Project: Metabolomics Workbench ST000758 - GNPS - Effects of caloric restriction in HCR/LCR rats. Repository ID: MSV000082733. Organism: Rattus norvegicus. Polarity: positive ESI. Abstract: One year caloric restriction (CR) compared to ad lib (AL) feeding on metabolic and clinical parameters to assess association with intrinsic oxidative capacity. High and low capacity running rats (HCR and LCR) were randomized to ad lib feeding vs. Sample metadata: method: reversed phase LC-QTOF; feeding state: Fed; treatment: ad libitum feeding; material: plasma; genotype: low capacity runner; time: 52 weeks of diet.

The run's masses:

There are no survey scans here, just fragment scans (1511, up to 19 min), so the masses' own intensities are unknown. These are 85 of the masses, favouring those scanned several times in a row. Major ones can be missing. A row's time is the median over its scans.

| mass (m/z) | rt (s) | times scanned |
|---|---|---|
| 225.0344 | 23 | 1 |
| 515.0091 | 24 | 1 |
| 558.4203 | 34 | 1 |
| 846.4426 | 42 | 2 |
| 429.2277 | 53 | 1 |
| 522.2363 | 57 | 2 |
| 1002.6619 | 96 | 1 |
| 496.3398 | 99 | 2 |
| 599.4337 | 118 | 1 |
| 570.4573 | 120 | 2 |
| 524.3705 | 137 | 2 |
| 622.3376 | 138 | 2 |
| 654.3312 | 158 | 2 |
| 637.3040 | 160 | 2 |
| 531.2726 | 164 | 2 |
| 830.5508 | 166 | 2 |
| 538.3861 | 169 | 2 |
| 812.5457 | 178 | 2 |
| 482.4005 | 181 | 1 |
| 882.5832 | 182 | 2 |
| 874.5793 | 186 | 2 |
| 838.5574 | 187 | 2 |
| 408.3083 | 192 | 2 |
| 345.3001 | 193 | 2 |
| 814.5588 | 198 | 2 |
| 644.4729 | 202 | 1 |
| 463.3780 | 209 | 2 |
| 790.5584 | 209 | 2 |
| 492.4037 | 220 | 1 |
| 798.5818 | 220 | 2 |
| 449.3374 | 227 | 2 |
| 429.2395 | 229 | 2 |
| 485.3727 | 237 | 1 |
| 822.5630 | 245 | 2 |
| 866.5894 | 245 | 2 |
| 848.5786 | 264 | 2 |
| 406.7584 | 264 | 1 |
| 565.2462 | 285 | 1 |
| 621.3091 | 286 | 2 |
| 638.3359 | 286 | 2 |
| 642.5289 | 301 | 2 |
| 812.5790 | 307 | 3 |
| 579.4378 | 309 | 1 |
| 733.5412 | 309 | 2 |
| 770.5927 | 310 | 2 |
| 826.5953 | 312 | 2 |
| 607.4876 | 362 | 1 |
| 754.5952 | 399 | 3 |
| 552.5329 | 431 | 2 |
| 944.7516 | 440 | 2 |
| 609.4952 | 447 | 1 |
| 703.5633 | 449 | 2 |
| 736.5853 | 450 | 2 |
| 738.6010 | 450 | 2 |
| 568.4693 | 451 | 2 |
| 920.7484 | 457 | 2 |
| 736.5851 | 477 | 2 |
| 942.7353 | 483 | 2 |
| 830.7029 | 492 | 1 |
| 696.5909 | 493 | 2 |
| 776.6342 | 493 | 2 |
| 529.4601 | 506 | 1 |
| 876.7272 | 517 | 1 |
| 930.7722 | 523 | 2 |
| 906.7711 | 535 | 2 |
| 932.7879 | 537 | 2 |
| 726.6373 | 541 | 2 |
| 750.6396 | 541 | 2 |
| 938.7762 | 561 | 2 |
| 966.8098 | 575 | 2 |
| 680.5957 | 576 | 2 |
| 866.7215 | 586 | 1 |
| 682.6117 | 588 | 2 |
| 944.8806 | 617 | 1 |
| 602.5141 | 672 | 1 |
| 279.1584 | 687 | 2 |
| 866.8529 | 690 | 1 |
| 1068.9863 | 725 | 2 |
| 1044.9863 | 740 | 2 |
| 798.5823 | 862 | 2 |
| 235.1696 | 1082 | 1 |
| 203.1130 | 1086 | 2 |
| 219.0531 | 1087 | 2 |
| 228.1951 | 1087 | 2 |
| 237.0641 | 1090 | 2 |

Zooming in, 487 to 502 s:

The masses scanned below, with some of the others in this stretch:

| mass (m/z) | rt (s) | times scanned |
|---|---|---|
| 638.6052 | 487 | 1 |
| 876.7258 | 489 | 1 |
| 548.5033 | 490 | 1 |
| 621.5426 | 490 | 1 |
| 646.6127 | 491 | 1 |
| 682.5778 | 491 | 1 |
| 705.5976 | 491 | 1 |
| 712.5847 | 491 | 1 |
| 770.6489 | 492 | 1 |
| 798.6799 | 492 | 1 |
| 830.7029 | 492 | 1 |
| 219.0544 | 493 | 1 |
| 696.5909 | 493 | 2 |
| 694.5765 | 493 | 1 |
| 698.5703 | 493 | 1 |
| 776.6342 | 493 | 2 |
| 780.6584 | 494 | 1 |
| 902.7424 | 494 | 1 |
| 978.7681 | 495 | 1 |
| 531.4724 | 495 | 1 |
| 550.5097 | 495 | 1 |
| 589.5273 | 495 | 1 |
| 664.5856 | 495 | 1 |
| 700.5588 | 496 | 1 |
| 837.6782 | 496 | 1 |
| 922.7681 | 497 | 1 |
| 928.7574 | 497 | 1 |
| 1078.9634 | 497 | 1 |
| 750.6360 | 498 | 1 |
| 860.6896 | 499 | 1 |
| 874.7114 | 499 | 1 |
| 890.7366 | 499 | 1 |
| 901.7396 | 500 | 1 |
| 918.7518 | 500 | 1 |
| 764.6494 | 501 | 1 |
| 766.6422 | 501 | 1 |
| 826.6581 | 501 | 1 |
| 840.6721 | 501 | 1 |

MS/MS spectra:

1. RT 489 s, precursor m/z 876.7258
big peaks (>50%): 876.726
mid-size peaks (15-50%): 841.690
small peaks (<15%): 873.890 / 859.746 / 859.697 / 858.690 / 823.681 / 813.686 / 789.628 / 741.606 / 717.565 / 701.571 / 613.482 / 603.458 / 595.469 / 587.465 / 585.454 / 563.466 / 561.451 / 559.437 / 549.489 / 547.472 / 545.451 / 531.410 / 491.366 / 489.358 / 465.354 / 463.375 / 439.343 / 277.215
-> Tentative composition C53H98NO8+.
Assigned peaks:
876.726 C53H98NO8+ precursor
841.690 C53H93O7+ loss of H2O + NH3
823.681 C53H91O6+ loss of 2 H2O + NH3
717.565 C44H77O7+
587.465 C37H63O5+
563.466 C35H63O5+
561.451 C35H61O5+
549.489 C35H65O4+
547.472 C35H63O4+
489.358 C30H49O5+
465.354 C35H45+
439.343 C26H47O5+
277.215 C18H29O2+

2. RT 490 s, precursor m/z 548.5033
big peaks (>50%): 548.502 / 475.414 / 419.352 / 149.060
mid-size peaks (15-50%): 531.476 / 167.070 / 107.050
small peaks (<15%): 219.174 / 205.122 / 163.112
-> Ion formula C35H66NO3+; adduct and structure open.
Assigned peaks:
548.502 C35H66NO3+ precursor
531.476 C35H63O3+ loss of NH3
475.414 C31H55O3+ loss of C4H11N
419.352 C27H47O3+
219.174 C15H23O+
205.122 C13H17O2+
167.070 C9H11O3+
163.112 C11H15O+
149.060 C9H9O2+
107.050 C7H7O+

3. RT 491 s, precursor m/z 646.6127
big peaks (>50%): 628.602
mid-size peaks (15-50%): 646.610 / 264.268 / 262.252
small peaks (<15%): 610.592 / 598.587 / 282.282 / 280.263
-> Ion C42H80NO3+, likely [M+H]+ of C42H79NO3; structure open. Likely class: Sphingolipids.
Assigned peaks:
646.610 C42H80NO3+ precursor
628.602 C42H78NO2+ loss of H2O
610.592 C42H76NO+ loss of 2 H2O
264.268 C18H34N+
262.252 C18H32N+

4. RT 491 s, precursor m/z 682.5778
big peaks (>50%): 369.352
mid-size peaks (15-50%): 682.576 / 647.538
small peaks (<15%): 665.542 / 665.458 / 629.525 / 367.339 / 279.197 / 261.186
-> Ion C44H76NO4+, likely [M+NH4]+ of C44H72O4; structure open. Likely class: Steroids and steroid derivatives.
Assigned peaks:
682.576 C44H76NO4+ precursor
647.538 C44H71O3+ loss of H2O + NH3
369.352 C27H45+
367.339 C27H43+
279.197 C17H27O3+
261.186 C17H25O2+

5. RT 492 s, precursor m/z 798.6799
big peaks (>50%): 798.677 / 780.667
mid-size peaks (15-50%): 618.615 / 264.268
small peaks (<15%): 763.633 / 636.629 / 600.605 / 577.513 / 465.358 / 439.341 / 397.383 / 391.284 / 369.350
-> Ion C47H92NO8+, likely [M+H]+ of C47H91NO8; structure open.
Assigned peaks:
798.677 C47H92NO8+ precursor
780.667 C47H90NO7+ loss of H2O
636.629 C41H82NO3+
618.615 C45H78+•
600.605 C41H78NO+
439.341 C26H47O5+
391.284 C24H39O4+
369.350 C27H45+
264.268 C18H34N+

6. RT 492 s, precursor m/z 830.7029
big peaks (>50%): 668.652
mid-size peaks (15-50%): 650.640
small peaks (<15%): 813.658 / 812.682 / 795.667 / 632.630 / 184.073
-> Ion C48H96NO9+, likely [M+H]+ of C48H95NO9; structure open.
Assigned peaks:
795.667 C48H91O8+ loss of H2O + NH3
668.652 C42H86NO4+
650.640 C46H82O+•

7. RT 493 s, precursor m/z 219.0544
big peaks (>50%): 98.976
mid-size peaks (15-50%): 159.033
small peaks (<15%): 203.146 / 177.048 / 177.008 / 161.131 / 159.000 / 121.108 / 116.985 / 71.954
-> Reads as metal adduct ion.

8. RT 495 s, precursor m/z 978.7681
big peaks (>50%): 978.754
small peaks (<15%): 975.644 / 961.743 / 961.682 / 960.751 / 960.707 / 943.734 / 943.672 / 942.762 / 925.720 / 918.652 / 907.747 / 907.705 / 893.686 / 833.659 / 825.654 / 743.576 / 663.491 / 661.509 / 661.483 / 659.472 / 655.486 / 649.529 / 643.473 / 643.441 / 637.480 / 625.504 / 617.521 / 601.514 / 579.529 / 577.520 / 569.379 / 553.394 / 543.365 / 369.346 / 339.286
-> Neutral losses: NH3 to 961.743, H2O + NH3 to 943.734. No formula scored well. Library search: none.

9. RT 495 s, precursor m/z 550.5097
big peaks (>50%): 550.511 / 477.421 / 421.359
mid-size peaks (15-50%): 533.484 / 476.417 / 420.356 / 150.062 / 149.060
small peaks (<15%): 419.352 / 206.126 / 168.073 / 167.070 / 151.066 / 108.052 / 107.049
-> Tentative composition C35H66NO3+. The selected precursor is its M+2 isotope peak.

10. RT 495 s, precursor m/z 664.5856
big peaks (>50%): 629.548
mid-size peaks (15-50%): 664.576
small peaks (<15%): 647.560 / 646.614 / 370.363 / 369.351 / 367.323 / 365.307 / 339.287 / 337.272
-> Ion C41H78NO5+, likely [M+NH4]+ of C41H74O5; structure open. Likely class: Glycerolipids.
Assigned peaks:
647.560 C41H75O5+ loss of NH3
629.548 C41H73O4+ loss of H2O + NH3
367.323 C23H43O3+
365.307 C23H41O3+

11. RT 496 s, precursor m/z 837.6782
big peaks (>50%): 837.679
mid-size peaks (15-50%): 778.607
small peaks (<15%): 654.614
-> Lipid SM 42:1;O2 (C47H95N2O6P, [M+Na]+); chains and positions are not fixed.
Assigned peaks:
837.679 C47H95N2NaO6P+ precursor
778.607 C44H86NNaO6P+ loss of C3H9N

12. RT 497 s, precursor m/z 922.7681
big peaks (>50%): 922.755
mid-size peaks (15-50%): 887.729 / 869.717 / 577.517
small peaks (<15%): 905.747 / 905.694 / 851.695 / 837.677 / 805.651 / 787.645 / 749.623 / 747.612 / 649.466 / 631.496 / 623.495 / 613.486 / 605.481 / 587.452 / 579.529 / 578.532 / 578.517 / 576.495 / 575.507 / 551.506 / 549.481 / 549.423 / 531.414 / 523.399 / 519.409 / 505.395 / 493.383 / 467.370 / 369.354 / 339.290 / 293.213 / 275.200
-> Neutral losses: NH3 to 905.747, H2O + NH3 to 887.729. No formula scored well. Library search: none.

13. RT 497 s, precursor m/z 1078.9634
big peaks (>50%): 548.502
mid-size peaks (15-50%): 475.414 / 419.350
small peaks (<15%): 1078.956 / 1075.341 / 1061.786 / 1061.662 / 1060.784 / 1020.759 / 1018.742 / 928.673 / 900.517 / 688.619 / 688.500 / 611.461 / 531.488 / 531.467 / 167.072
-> Tentative composition C70H128NO6+. Another ion of the same compound would help confirm this.

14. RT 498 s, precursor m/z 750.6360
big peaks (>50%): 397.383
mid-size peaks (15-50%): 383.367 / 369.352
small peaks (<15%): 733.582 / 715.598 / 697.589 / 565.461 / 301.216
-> Tentative formulas, best first: C42H89NO7P+ 0.14. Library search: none.

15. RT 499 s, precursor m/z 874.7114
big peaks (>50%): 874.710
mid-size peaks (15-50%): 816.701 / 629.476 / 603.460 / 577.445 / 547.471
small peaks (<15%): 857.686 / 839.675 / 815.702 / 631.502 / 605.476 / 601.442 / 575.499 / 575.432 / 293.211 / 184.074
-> Tentative composition C53H96NO8+.
Assigned peaks:
874.710 C53H96NO8+ precursor
857.686 C53H93O8+ loss of NH3
839.675 C53H91O7+ loss of H2O + NH3
629.476 C39H65O6+
605.476 C37H65O6+
603.460 C37H63O6+
577.445 C35H61O6+
575.432 C35H59O6+
547.471 C35H63O4+
293.211 C18H29O3+

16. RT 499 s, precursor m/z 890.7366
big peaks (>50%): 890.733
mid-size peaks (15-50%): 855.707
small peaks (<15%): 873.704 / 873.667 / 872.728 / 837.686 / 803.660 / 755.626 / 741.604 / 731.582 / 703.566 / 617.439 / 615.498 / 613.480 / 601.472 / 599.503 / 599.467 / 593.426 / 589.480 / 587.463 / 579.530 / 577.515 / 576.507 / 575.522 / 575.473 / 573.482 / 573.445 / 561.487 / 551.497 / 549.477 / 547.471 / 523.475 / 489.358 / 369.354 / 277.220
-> Tentative composition C54H98NO8+. The selected precursor is its M+2 isotope peak.

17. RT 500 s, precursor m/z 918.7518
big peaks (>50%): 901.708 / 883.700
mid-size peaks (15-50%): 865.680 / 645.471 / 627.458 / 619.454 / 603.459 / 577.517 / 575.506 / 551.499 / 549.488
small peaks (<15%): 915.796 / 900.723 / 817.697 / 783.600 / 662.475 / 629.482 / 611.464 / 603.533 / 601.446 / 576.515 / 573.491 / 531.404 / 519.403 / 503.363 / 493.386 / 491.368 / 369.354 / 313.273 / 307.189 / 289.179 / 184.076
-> Tentative composition C59H100NO6+. This spectrum alone may not be enough to confirm it.

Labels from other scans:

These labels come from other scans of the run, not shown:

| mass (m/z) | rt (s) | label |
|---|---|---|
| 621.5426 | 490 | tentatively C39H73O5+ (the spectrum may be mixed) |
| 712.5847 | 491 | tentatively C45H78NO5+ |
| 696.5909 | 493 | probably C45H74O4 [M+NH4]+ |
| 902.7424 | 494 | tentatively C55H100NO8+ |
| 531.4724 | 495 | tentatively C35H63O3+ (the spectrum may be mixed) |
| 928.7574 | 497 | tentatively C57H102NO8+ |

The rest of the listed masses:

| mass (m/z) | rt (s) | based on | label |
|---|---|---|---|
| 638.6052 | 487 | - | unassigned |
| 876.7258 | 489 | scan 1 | tentatively C53H98NO8+ |
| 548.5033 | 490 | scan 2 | C35H66NO3+ |
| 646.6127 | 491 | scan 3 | probably C42H79NO3 [M+H]+ |
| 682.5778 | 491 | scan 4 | probably C44H72O4 [M+NH4]+ |
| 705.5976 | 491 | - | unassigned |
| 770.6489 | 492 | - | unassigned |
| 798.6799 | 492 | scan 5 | probably C47H91NO8 [M+H]+ |
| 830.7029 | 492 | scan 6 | probably C48H95NO9 [M+H]+ |
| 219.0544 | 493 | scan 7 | probably a metal adduct ion |
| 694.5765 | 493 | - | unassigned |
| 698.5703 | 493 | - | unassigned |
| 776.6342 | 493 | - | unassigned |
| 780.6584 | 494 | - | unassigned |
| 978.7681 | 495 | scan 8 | unassigned |
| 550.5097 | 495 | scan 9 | perhaps an isotope peak of C35H66NO3+ |
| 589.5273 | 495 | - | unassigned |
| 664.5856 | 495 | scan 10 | probably C41H74O5 [M+NH4]+ |
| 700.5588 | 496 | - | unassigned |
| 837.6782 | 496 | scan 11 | SM 42:1;O2, C47H95N2O6P [M+Na]+ |
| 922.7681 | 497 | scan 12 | unassigned |
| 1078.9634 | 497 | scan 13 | tentatively C70H128NO6+ |
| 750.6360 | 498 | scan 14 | unassigned |
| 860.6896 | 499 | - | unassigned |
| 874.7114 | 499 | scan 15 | tentatively C53H96NO8+ |
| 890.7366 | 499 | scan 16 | perhaps an isotope peak of C54H98NO8+ |
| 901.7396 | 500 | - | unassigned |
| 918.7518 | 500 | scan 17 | tentatively C59H100NO6+ |
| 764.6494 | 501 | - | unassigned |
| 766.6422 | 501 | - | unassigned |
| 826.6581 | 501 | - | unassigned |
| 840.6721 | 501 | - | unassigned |